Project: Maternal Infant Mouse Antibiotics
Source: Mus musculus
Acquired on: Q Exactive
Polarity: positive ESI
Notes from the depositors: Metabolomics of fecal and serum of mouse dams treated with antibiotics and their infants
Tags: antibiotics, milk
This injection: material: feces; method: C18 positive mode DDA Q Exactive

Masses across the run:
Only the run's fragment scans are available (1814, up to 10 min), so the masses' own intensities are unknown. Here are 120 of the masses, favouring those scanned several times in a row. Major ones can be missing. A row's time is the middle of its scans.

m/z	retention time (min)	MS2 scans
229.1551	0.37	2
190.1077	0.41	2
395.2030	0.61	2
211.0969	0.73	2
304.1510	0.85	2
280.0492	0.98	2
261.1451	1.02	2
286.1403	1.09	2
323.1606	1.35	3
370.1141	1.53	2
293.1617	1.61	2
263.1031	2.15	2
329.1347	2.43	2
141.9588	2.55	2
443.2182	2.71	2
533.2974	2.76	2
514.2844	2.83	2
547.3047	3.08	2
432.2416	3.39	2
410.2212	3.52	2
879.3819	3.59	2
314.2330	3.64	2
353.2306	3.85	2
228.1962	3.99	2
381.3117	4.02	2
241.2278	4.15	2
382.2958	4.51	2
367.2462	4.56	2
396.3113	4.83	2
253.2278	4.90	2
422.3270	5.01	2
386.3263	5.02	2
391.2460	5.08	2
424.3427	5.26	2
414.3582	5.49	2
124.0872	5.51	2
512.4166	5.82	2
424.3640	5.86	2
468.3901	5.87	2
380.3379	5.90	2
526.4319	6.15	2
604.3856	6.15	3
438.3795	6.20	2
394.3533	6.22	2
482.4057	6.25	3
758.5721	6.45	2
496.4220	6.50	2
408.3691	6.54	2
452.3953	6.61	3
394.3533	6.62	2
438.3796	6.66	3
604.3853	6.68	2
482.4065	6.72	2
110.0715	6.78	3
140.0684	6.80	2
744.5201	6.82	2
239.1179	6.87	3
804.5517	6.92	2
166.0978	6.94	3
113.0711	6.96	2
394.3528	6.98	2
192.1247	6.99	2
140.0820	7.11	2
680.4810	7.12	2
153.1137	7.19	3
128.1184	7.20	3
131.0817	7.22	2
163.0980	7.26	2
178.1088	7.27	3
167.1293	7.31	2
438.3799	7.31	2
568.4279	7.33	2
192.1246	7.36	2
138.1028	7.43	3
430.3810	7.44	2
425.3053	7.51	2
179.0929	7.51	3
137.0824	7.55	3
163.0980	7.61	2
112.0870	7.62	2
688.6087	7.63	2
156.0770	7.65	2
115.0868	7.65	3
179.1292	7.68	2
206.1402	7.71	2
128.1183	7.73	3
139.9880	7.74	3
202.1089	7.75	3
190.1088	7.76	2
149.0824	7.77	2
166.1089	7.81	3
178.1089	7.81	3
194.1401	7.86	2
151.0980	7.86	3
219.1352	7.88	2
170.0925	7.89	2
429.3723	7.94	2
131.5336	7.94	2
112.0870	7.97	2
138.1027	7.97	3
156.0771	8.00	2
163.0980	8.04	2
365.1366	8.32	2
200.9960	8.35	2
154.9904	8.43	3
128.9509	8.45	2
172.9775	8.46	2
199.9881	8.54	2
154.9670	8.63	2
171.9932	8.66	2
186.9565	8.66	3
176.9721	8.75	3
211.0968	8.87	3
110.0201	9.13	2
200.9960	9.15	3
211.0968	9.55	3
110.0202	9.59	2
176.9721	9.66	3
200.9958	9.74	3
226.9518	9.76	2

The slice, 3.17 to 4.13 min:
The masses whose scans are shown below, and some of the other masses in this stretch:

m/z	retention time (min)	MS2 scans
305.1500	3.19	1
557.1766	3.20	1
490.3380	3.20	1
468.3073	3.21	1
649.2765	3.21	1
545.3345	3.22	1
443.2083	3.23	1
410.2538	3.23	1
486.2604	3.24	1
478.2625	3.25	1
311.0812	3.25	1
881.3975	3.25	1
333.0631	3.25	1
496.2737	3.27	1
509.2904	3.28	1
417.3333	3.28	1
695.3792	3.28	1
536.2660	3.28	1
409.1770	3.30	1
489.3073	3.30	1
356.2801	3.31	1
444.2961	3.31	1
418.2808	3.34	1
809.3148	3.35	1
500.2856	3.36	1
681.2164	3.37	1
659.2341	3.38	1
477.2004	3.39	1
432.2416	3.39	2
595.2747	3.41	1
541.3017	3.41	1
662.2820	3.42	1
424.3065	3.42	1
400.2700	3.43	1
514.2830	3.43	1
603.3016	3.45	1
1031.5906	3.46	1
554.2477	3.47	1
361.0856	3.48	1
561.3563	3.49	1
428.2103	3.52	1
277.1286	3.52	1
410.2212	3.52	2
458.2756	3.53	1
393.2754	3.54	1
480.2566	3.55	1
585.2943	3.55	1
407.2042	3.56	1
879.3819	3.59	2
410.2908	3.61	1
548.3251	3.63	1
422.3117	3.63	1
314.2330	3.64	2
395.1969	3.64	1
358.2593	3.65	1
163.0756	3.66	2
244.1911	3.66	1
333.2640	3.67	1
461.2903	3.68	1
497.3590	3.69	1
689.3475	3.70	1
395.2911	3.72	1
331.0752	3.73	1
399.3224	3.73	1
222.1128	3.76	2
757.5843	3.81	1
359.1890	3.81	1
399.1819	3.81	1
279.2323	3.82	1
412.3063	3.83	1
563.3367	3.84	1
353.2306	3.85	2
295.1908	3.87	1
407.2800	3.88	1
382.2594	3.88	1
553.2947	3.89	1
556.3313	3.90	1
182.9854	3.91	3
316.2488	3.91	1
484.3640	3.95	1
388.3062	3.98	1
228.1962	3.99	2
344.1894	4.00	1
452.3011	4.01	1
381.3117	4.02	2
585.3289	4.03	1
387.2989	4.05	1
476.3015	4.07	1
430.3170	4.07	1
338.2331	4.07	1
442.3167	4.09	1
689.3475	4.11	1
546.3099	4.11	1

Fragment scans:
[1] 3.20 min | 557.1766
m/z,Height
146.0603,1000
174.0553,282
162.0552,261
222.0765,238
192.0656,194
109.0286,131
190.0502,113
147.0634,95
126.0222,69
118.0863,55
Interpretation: Low-mass fragments fit 118.0863 C5H12NO2+, 109.0286 C6H5O2+.

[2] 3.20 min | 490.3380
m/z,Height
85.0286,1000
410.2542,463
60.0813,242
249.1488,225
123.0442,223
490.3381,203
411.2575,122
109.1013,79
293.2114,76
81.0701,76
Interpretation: Tentatively the lipid CAR 18:1;O4 (C25H47NO8, [M+H]+).
Fragment ions:
  m/z 60.0813 C3H10N+
  m/z 81.0701 C6H9+
  m/z 85.0286 C4H5O2+
  m/z 109.1013 C8H13+
  m/z 123.0442 C7H7O2+
  m/z 249.1488 C15H21O3+
  m/z 410.2542 C22H36NO6+
  m/z 490.3381 C25H48NO8+ (precursor)

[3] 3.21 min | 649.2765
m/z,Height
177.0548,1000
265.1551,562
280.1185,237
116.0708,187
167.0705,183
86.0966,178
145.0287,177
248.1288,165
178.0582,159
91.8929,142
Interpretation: Ion C35H41N2O10+, likely [M+H]+ of C35H40N2O10; structure open.
Fragment ions:
  m/z 86.0966 C5H12N+
  m/z 116.0708 C5H10NO2+
  m/z 145.0287 C9H5O2+
  m/z 167.0705 C9H11O3+
  m/z 177.0548 C10H9O3+
  m/z 248.1288 C14H18NO3+
  m/z 265.1551 C14H21N2O3+
  m/z 280.1185 C14H18NO5+

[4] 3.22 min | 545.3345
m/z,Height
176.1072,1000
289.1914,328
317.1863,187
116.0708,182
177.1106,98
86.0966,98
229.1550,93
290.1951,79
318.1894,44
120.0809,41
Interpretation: Ion C29H45N4O6+, likely [M+H]+ of C29H44N4O6; structure open.
Fragment ions:
  m/z 86.0966 C5H12N+
  m/z 116.0708 C5H10NO2+
  m/z 120.0809 C8H10N+
  m/z 176.1072 C11H14NO+
  m/z 229.1550 C11H21N2O3+
  m/z 289.1914 C17H25N2O2+
  m/z 317.1863 C18H25N2O3+

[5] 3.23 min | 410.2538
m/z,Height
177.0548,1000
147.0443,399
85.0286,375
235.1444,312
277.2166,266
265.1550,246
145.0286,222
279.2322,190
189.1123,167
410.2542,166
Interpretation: Ion formula probably C22H36NO6+.
Fragment ions:
  m/z 85.0286 C4H5O2+
  m/z 145.0286 C9H5O2+
  m/z 147.0443 C9H7O2+
  m/z 177.0548 C10H9O3+
  m/z 189.1123 C9H17O4+
  m/z 277.2166 C18H29O2+
  m/z 279.2322 C18H31O2+
  m/z 410.2542 C22H36NO6+ (precursor)

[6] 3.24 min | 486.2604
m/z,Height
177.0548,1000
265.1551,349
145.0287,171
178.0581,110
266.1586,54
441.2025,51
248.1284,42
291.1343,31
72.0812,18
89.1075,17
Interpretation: Ion formula C26H36N3O6+; adduct and structure open. This ion alone may not settle the call.
Fragment ions:
  m/z 145.0287 C9H5O2+
  m/z 177.0548 C10H9O3+
  m/z 248.1284 C14H18NO3+
  m/z 265.1551 C14H21N2O3+
  m/z 441.2025 C24H29N2O6+ (C2H7N lost)

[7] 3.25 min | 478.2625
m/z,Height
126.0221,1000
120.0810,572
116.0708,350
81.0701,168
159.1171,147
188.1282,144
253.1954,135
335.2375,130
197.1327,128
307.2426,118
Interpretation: Ion formula probably C26H40NO5S+.
Fragment ions:
  m/z 81.0701 C6H9+
  m/z 116.0708 C5H10NO2+
  m/z 120.0810 C8H10N+
  m/z 126.0221 C2H8NO3S+
  m/z 159.1171 C12H15+
  m/z 188.1282 C9H18NO3+
  m/z 197.1327 C15H17+
  m/z 253.1954 C19H25+
  m/z 307.2426 C23H31+
  m/z 335.2375 C24H31O+

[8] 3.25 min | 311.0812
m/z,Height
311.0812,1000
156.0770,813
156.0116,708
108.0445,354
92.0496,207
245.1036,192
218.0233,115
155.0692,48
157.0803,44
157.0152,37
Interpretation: [M+H]+, C12H14N4O4S, COc1cc(NS(=O)(=O)c2ccc(N)cc2)nc(OC)n1, Sulfadimethoxine [level 2] The spectrum does not separate it from Sulfadoxine (COc1ncnc(NS(=O)(=O)c2ccc(N)cc2)c1OC).
Fragment ions:
  m/z 92.0496 C6H6N+
  m/z 108.0445 C6H6NO+
  m/z 156.0116 C6H6NO2S+
  m/z 156.0770 C6H10N3O2+
  m/z 218.0233 C6H8N3O4S+ (C6H7N lost)
  m/z 245.1036 C12H13N4O2+ (H2O2S lost)
  m/z 311.0812 C12H15N4O4S+ (precursor)

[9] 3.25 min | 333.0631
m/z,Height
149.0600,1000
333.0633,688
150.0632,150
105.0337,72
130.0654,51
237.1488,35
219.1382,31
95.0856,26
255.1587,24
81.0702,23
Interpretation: Appears at about the same time as scan 8, and together they fit one molecule, C12H14N4O4S, as [M+H]+ there and [M+Na]+ here. Likely Sulfadimethoxine, COc1cc(NS(=O)(=O)c2ccc(N)cc2)nc(OC)n1 (C12H14N4O4S, [M+Na]+). Likely class: Benzene and substituted derivatives. This ion alone may not settle the call.
Fragment ions:
  m/z 105.0337 C7H5O+
  m/z 130.0654 C9H8N+
  m/z 149.0600 C9H9O2+
  m/z 333.0633 C12H14N4NaO4S+ (precursor)

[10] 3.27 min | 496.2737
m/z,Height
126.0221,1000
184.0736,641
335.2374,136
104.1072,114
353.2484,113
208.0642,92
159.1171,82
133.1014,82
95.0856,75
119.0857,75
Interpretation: [M+H]+ of C26H41NO6S; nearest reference CC(CCC(=O)NCCS(=O)(=O)O)C1CCC2C3C=CC4CC(=O)CCC4(C)C3CC(O)C12C, or a close isomer.
Fragment ions:
  m/z 95.0856 C7H11+
  m/z 119.0857 C9H11+
  m/z 126.0221 C2H8NO3S+
  m/z 133.1014 C10H13+
  m/z 159.1171 C12H15+
  m/z 208.0642 C7H14NO4S+
  m/z 335.2374 C24H31O+
  m/z 353.2484 C24H33O2+

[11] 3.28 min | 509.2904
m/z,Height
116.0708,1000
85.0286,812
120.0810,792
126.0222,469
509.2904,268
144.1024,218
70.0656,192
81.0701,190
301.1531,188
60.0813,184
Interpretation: Ion C23H45N2O8S+, likely [M+H]+ of C23H44N2O8S; structure open.
Structure candidates for C23H44N2O8S [M+H]+, most likely first:
  C[N+](C)(C)CC(CC(=O)[O-])OC(=O)CCCCCCCCCCCCC(=O)NCCS(=O)(=O)O (in silico), p=19%
  none of these, p=81%
Fragment ions:
  m/z 60.0813 C3H10N+
  m/z 70.0656 C4H8N+
  m/z 81.0701 C6H9+
  m/z 85.0286 C4H5O2+
  m/z 116.0708 C5H10NO2+
  m/z 120.0810 C8H10N+
  m/z 126.0222 C2H8NO3S+
  m/z 144.1024 C7H14NO2+
  m/z 301.1531 C14H23NO6+•
  m/z 509.2904 C23H45N2O8S+ (precursor)

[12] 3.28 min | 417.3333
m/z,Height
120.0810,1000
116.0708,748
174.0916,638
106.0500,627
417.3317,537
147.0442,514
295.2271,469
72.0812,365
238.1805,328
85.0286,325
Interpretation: Ion formula C22H45N2O5+; adduct and structure open. This scan alone may not settle the call.
Fragment ions:
  m/z 72.0812 C4H10N+
  m/z 85.0286 C4H5O2+
  m/z 106.0500 C3H8NO3+
  m/z 116.0708 C5H10NO2+
  m/z 120.0810 C8H10N+
  m/z 147.0442 C9H7O2+
  m/z 174.0916 C11H12NO+
  m/z 417.3317 C22H45N2O5+ (precursor)

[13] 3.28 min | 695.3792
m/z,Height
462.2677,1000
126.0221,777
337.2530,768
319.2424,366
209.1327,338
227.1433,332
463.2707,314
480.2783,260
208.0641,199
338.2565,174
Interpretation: Ion formula C32H59N2O12S+; adduct and structure open.
Fragment ions:
  m/z 126.0221 C2H8NO3S+
  m/z 208.0641 C7H14NO4S+
  m/z 227.1433 C16H19O+

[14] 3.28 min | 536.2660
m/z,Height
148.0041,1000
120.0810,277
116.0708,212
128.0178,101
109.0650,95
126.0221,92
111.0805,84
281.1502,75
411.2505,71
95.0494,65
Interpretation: Ion C26H43NNaO7S+, likely [M+Na]+ of C26H43NO7S; structure open. This ion alone may not settle the call.
Fragment ions:
  m/z 95.0494 C6H7O+
  m/z 109.0650 C7H9O+
  m/z 111.0805 C7H11O+
  m/z 116.0708 C5H10NO2+
  m/z 120.0810 C8H10N+
  m/z 126.0221 C2H8NO3S+
  m/z 411.2505 C24H36NaO4+

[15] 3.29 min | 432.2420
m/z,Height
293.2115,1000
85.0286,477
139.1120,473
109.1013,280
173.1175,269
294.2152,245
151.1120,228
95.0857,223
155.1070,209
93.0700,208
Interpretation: Ion C21H38NO6S+, likely [M+H]+ of C21H37NO6S; structure open.
Fragment ions:
  m/z 85.0286 C4H5O2+
  m/z 93.0700 C7H9+
  m/z 95.0857 C7H11+
  m/z 109.1013 C8H13+
  m/z 139.1120 C9H15O+
  m/z 151.1120 C10H15O+
  m/z 155.1070 C9H15O2+
  m/z 173.1175 C9H17O3+
  m/z 293.2115 C18H29O3+

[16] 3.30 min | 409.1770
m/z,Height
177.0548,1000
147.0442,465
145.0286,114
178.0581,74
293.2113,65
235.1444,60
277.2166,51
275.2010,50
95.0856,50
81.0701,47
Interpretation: Ion C23H25N2O5+, likely [M+H]+ of C23H24N2O5; structure open.
Fragment ions:
  m/z 81.0701 C6H9+
  m/z 95.0856 C7H11+
  m/z 145.0286 C9H5O2+
  m/z 147.0442 C9H7O2+
  m/z 177.0548 C10H9O3+
  m/z 235.1444 C13H19N2O2+

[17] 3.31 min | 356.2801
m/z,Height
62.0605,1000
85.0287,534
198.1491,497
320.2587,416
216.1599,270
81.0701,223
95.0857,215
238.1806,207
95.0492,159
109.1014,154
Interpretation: Ion formula C20H38NO4+; adduct and structure open. Likely class: Organonitrogen compounds.
Fragment ions:
  m/z 62.0605 C2H8NO+
  m/z 81.0701 C6H9+
  m/z 85.0287 C4H5O2+
  m/z 95.0492 C6H7O+
  m/z 95.0857 C7H11+
  m/z 109.1014 C8H13+
  m/z 198.1491 C11H20NO2+
  m/z 216.1599 C11H22NO3+
  m/z 238.1806 C14H24NO2+
  m/z 320.2587 C20H34NO2+ (2 H2O lost)

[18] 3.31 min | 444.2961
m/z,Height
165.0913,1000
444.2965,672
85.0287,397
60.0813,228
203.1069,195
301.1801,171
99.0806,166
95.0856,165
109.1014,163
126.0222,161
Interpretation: Ion formula probably C23H42NO7+.
Fragment ions:
  m/z 60.0813 C3H10N+
  m/z 85.0287 C4H5O2+
  m/z 95.0856 C7H11+
  m/z 99.0806 C6H11O+
  m/z 109.1014 C8H13+
  m/z 165.0913 C10H13O2+
  m/z 203.1069 C13H15O2+
  m/z 444.2965 C23H42NO7+ (precursor)

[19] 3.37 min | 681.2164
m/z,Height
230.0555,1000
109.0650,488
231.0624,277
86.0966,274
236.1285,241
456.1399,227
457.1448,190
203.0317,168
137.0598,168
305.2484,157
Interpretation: Low-mass fragments fit 109.0650 C7H9O+, 86.0966 C5H12N+.

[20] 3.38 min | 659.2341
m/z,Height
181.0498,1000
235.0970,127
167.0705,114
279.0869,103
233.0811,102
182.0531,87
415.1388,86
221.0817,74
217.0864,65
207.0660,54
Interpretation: Ion C33H39O14+, likely [M+H]+ of C33H38O14; structure open.
Fragment ions:
  m/z 167.0705 C9H11O3+
  m/z 181.0498 C9H9O4+
  m/z 207.0660 C11H11O4+
  m/z 217.0864 C13H13O3+
  m/z 221.0817 C12H13O4+
  m/z 233.0811 C13H13O4+
  m/z 235.0970 C13H15O4+
  m/z 279.0869 C14H15O6+
  m/z 415.1388 C22H23O8+

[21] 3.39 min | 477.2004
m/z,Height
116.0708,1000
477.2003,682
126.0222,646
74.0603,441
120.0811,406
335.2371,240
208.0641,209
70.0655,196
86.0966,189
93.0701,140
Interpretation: Ion C25H30N2NaO6+, likely [M+Na]+ of C25H30N2O6; structure open. This ion alone may not settle the call.
Fragment ions:
  m/z 70.0655 C4H8N+
  m/z 74.0603 C3H8NO+
  m/z 86.0966 C5H12N+
  m/z 93.0701 C7H9+
  m/z 116.0708 C5H10NO2+
  m/z 120.0811 C8H10N+
  m/z 208.0641 C13H8N2O+•
  m/z 477.2003 C25H30N2NaO6+ (precursor)

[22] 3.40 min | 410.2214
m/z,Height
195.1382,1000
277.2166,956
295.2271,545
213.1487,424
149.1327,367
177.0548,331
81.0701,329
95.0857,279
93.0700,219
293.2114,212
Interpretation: Ion formula probably C18H36NO7S+. This scan alone may not settle the call.
Fragment ions:
  m/z 81.0701 C6H9+
  m/z 93.0700 C7H9+
  m/z 95.0857 C7H11+
  m/z 149.1327 C11H17+
  m/z 177.0548 C10H9O3+
  m/z 195.1382 C12H19O2+
  m/z 213.1487 C12H21O3+

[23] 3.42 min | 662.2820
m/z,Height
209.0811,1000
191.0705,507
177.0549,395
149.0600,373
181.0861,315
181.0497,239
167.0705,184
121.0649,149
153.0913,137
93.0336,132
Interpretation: Ion C33H44NO13+, likely [M+NH4]+ of C33H40O13; structure open.
Fragment ions:
  m/z 93.0336 C6H5O+
  m/z 121.0649 C8H9O+
  m/z 149.0600 C9H9O2+
  m/z 153.0913 C9H13O2+
  m/z 167.0705 C9H11O3+
  m/z 177.0549 C10H9O3+
  m/z 181.0497 C9H9O4+
  m/z 181.0861 C10H13O3+
  m/z 191.0705 C11H11O3+
  m/z 209.0811 C11H13O4+

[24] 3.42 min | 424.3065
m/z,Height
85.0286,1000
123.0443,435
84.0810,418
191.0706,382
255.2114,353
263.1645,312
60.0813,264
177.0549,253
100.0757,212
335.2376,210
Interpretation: acylcarnitine; CAR 17:3;O; C24H41NO5; [M+H]+. The places of the oxygens and of any double bond are not determined.
Fragment ions:
  m/z 60.0813 C3H10N+
  m/z 84.0810 C5H10N+
  m/z 85.0286 C4H5O2+
  m/z 100.0757 C5H10NO+
  m/z 123.0443 C7H7O2+
  m/z 177.0549 C10H9O3+
  m/z 191.0706 C11H11O3+
  m/z 263.1645 C16H23O3+
  m/z 335.2376 C24H31O+

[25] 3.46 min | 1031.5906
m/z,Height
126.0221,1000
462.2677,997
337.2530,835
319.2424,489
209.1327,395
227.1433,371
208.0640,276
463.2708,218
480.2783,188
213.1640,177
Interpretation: Ion formula C52H91N2O14S2+; adduct and structure open. Likely class: Steroids and steroid derivatives.
Fragment ions:
  m/z 126.0221 C2H8NO3S+
  m/z 208.0640 C7H14NO4S+
  m/z 213.1640 C16H21+
  m/z 227.1433 C16H19O+
  m/z 462.2677 C26H40NO4S+
  m/z 480.2783 C26H42NO5S+

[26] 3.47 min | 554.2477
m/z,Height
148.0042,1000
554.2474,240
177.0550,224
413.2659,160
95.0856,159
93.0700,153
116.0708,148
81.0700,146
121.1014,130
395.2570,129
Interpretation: Low-mass fragments fit 121.1014 C9H13+, 116.0708 C5H10NO2+, 95.0856 C7H11+, 93.0700 C7H9+, 81.0700 C6H9+.

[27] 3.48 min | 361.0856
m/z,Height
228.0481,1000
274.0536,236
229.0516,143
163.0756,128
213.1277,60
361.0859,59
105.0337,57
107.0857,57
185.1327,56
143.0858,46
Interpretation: Ion formula probably C17H17N2O5S+.
Fragment ions:
  m/z 105.0337 C7H5O+
  m/z 107.0857 C8H11+
  m/z 143.0858 C11H11+
  m/z 163.0756 C10H11O2+
  m/z 185.1327 C14H17+
  m/z 213.1277 C15H17O+
  m/z 228.0481 C13H10NOS+
  m/z 274.0536 C14H12NO3S+ (C3H5NO2 lost)
  m/z 361.0859 C17H17N2O5S+ (precursor)

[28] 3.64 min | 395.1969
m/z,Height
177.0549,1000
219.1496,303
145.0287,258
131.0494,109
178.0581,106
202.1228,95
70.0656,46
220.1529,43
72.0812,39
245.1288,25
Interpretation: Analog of Diferuloyl putrescine (COc1cc(C=CC(=O)NCCCCNC(=O)C=Cc2ccc(O)c(OC)c2)ccc1O); mass difference -46.0055, -CH2O2. Likely C23H26N2O4, observed as [M+H]+. The scaffold is a hypothesis.
Fragment ions:
  m/z 131.0494 C9H7O+
  m/z 145.0287 C9H5O2+
  m/z 177.0549 C10H9O3+
  m/z 202.1228 C13H16NO+
  m/z 219.1496 C13H19N2O+
  m/z 245.1288 C14H17N2O2+

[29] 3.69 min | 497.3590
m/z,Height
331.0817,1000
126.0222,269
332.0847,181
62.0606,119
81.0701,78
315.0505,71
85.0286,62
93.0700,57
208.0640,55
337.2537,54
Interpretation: Low-mass fragments fit 93.0700 C7H9+, 85.0286 C4H5O2+, 81.0701 C6H9+, 62.0606 C2H8NO+.

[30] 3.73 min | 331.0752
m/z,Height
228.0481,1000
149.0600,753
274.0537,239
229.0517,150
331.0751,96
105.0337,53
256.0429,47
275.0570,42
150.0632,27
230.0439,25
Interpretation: Best formula C16H14N2O4S as [M+H]+; not identified further.
Fragment ions:
  m/z 105.0337 C7H5O+
  m/z 149.0600 C9H9O2+
  m/z 228.0481 C13H10NOS+
  m/z 256.0429 C14H10NO2S+ (C2H5NO2 lost)
  m/z 274.0537 C14H12NO3S+ (C2H3NO lost)
  m/z 331.0751 C16H15N2O4S+ (precursor)

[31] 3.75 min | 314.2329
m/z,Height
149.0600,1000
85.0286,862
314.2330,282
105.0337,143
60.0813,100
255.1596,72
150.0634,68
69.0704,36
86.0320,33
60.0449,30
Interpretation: CAR 10:1, C17H31NO4, [M+H]+; acylcarnitine by its class-specific fragments. The chain is known only by its carbons and double bonds.
Fragment ions:
  m/z 60.0813 C3H10N+
  m/z 85.0286 C4H5O2+
  m/z 105.0337 C7H5O+
  m/z 149.0600 C9H9O2+
  m/z 255.1596 C14H23O4+ (C3H9N lost)
  m/z 314.2330 C17H32NO4+ (precursor)

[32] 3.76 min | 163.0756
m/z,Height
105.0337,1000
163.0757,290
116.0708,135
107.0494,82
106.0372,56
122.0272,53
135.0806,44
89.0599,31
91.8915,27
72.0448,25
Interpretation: Ion formula C10H11O2+; adduct and structure open. Possibly formed in the source.
Fragment ions:
  m/z 105.0337 C7H5O+ (C3H6O lost)
  m/z 107.0494 C7H7O+ (C3H4O lost)
  m/z 135.0806 C9H11O+ (CO lost)
  m/z 163.0757 C10H11O2+ (precursor)

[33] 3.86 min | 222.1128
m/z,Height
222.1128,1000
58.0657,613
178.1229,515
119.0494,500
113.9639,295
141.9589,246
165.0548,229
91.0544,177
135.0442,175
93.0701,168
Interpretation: Ion formula C12H16NO3+; adduct and structure open. Possibly formed in the source.
Fragment ions:
  m/z 58.0657 C3H8N+
  m/z 91.0544 C7H7+
  m/z 93.0701 C7H9+
  m/z 119.0494 C8H7O+
  m/z 135.0442 C8H7O2+ (C4H9NO lost)
  m/z 165.0548 C9H9O3+ (C3H7N lost)
  m/z 178.1229 C11H16NO+ (CO2 lost)
  m/z 222.1128 C12H16NO3+ (precursor)

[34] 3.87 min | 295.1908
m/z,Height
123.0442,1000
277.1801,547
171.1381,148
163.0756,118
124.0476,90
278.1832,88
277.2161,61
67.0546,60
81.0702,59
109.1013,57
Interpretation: Ion formula C17H27O4+; adduct and structure open.
Fragment ions:
  m/z 67.0546 C5H7+
  m/z 81.0702 C6H9+
  m/z 109.1013 C8H13+
  m/z 123.0442 C7H7O2+
  m/z 163.0756 C10H11O2+
  m/z 171.1381 C10H19O2+
  m/z 277.1801 C17H25O3+ (H2O lost)

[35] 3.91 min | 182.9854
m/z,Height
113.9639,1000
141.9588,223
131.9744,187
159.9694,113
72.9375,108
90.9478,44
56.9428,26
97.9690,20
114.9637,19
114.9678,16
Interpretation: Reads as inorganic or metal-containing ion.

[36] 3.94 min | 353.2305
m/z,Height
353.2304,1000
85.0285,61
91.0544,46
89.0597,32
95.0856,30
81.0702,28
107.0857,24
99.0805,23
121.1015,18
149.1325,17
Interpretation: Ion C18H34NaO5+, likely [M+Na]+ of C18H34O5; structure open. This scan alone may not settle the call.
Fragment ions:
  m/z 81.0702 C6H9+
  m/z 85.0285 C4H5O2+
  m/z 91.0544 C7H7+
  m/z 95.0856 C7H11+
  m/z 99.0805 C6H11O+
  m/z 107.0857 C8H11+
  m/z 121.1015 C9H13+
  m/z 149.1325 C11H17+
  m/z 353.2304 C18H34NaO5+ (precursor)

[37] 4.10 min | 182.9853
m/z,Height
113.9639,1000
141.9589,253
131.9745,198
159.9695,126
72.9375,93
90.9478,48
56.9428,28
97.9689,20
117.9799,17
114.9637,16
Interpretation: Reads as inorganic or metal-containing ion.

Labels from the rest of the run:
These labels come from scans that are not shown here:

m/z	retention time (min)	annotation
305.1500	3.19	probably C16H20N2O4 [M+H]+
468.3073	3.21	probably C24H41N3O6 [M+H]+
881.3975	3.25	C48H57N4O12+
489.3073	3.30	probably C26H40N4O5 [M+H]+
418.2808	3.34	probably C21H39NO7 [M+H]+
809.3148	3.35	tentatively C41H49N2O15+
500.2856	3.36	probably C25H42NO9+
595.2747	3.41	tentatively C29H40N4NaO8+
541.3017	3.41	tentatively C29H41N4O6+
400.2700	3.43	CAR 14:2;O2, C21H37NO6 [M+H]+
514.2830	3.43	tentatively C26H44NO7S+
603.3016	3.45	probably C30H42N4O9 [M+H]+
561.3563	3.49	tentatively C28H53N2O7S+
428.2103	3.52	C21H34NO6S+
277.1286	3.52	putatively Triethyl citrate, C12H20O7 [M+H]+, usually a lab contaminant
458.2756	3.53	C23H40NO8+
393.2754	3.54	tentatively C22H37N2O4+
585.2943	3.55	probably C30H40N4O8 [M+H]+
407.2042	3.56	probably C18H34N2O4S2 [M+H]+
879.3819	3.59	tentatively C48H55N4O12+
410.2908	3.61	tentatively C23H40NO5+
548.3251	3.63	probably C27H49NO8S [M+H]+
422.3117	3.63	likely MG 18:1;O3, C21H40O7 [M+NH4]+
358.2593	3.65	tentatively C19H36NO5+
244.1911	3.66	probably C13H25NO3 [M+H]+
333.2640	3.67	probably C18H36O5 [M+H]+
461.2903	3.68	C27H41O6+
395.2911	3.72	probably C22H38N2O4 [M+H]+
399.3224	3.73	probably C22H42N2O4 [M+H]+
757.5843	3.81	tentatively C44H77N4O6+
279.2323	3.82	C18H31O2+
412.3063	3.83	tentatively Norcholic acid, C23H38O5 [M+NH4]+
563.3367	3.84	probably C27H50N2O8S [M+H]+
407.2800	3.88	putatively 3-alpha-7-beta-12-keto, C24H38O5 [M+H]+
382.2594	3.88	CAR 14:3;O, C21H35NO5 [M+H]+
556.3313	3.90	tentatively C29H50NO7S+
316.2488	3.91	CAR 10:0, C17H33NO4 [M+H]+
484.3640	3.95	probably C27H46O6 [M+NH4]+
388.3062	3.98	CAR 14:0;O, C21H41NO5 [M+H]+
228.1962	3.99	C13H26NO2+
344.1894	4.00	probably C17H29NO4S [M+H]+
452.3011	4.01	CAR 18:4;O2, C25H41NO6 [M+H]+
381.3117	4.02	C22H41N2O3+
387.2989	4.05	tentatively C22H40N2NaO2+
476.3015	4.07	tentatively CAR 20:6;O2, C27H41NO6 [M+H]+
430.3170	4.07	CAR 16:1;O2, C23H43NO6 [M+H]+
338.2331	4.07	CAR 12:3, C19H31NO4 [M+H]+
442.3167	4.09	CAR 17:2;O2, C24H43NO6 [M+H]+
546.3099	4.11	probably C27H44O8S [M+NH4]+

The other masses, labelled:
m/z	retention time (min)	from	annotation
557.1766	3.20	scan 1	no label
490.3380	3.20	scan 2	tentatively CAR 18:1;O4, C25H47NO8 [M+H]+
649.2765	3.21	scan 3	probably C35H40N2O10 [M+H]+
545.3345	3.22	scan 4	probably C29H44N4O6 [M+H]+
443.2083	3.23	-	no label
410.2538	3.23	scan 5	tentatively C22H36NO6+
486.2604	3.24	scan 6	probably C26H36N3O6+
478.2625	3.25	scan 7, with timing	probably [M+H-H2O]+ of the molecule that gives 496.2737 (C26H41NO6S)
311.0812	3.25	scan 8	putatively Sulfadimethoxine or an isomer, C12H14N4O4S [M+H]+, often an added standard
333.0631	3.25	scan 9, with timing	probably [M+Na]+ of the molecule that gives 311.0812 (putatively Sulfadimethoxine or an isomer), often an added standard
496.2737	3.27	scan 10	tentatively CC(CCC(=O)NCCS(=O)(=O)O)C1CCC2C3C=CC4CC(=O)CCC4(C)C3CC(O)C12C or an isomer, C26H41NO6S [M+H]+
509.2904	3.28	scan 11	probably C23H44N2O8S [M+H]+
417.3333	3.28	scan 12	probably C22H45N2O5+
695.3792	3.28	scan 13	C32H59N2O12S+
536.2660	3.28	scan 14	probably C26H43NO7S [M+Na]+
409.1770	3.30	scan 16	probably C23H24N2O5 [M+H]+
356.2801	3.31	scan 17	C20H38NO4+
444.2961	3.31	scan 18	tentatively C23H42NO7+
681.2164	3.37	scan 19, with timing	probably [M+Na]+ of the molecule that gives 659.2341 (C33H38O14)
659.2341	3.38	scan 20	probably C33H38O14 [M+H]+
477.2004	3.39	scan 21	probably C25H30N2O6 [M+Na]+
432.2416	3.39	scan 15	probably C21H37NO6S [M+H]+
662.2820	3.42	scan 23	probably C33H40O13 [M+NH4]+
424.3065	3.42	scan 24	CAR 17:3;O, C24H41NO5 [M+H]+
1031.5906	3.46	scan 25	C52H91N2O14S2+
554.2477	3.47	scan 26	no label
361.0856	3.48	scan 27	tentatively C17H17N2O5S+
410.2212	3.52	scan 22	tentatively C18H36NO7S+
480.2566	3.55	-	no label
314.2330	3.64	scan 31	CAR 10:1, C17H31NO4 [M+H]+
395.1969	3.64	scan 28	probably C23H26N2O4 [M+H]+
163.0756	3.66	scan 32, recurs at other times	C10H11O2+ (perhaps background, or a peak's tail)
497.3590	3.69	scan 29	no label
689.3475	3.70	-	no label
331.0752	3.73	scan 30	probably C16H14N2O4S [M+H]+
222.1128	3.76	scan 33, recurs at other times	C12H16NO3+ (perhaps background, or a peak's tail)
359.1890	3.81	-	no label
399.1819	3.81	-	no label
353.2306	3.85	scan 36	probably C18H34O5 [M+Na]+
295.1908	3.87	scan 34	C17H27O4+
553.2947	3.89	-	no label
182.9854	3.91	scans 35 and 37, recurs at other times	probably an inorganic or metal-containing ion (perhaps background, or a peak's tail)
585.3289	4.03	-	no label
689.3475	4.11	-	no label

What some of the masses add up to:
- At 3.25 min, 2 masses probably come from one molecule, putatively Sulfadimethoxine or an isomer (C12H14N4O4S), often an added standard: 311.0812 [M+H]+ and 333.0631 [M+Na]+.
- At 3.27 min, 2 masses probably come from one molecule, tentatively CC(CCC(=O)NCCS(=O)(=O)O)C1CCC2C3C=CC4CC(=O)CCC4(C)C3CC(O)C12C or an isomer (C26H41NO6S): 496.2737 [M+H]+ and 478.2625 [M+H-H2O]+.
- At 3.38 min, 2 masses probably come from one molecule, C33H38O14: 659.2341 [M+H]+ and 681.2164 [M+Na]+.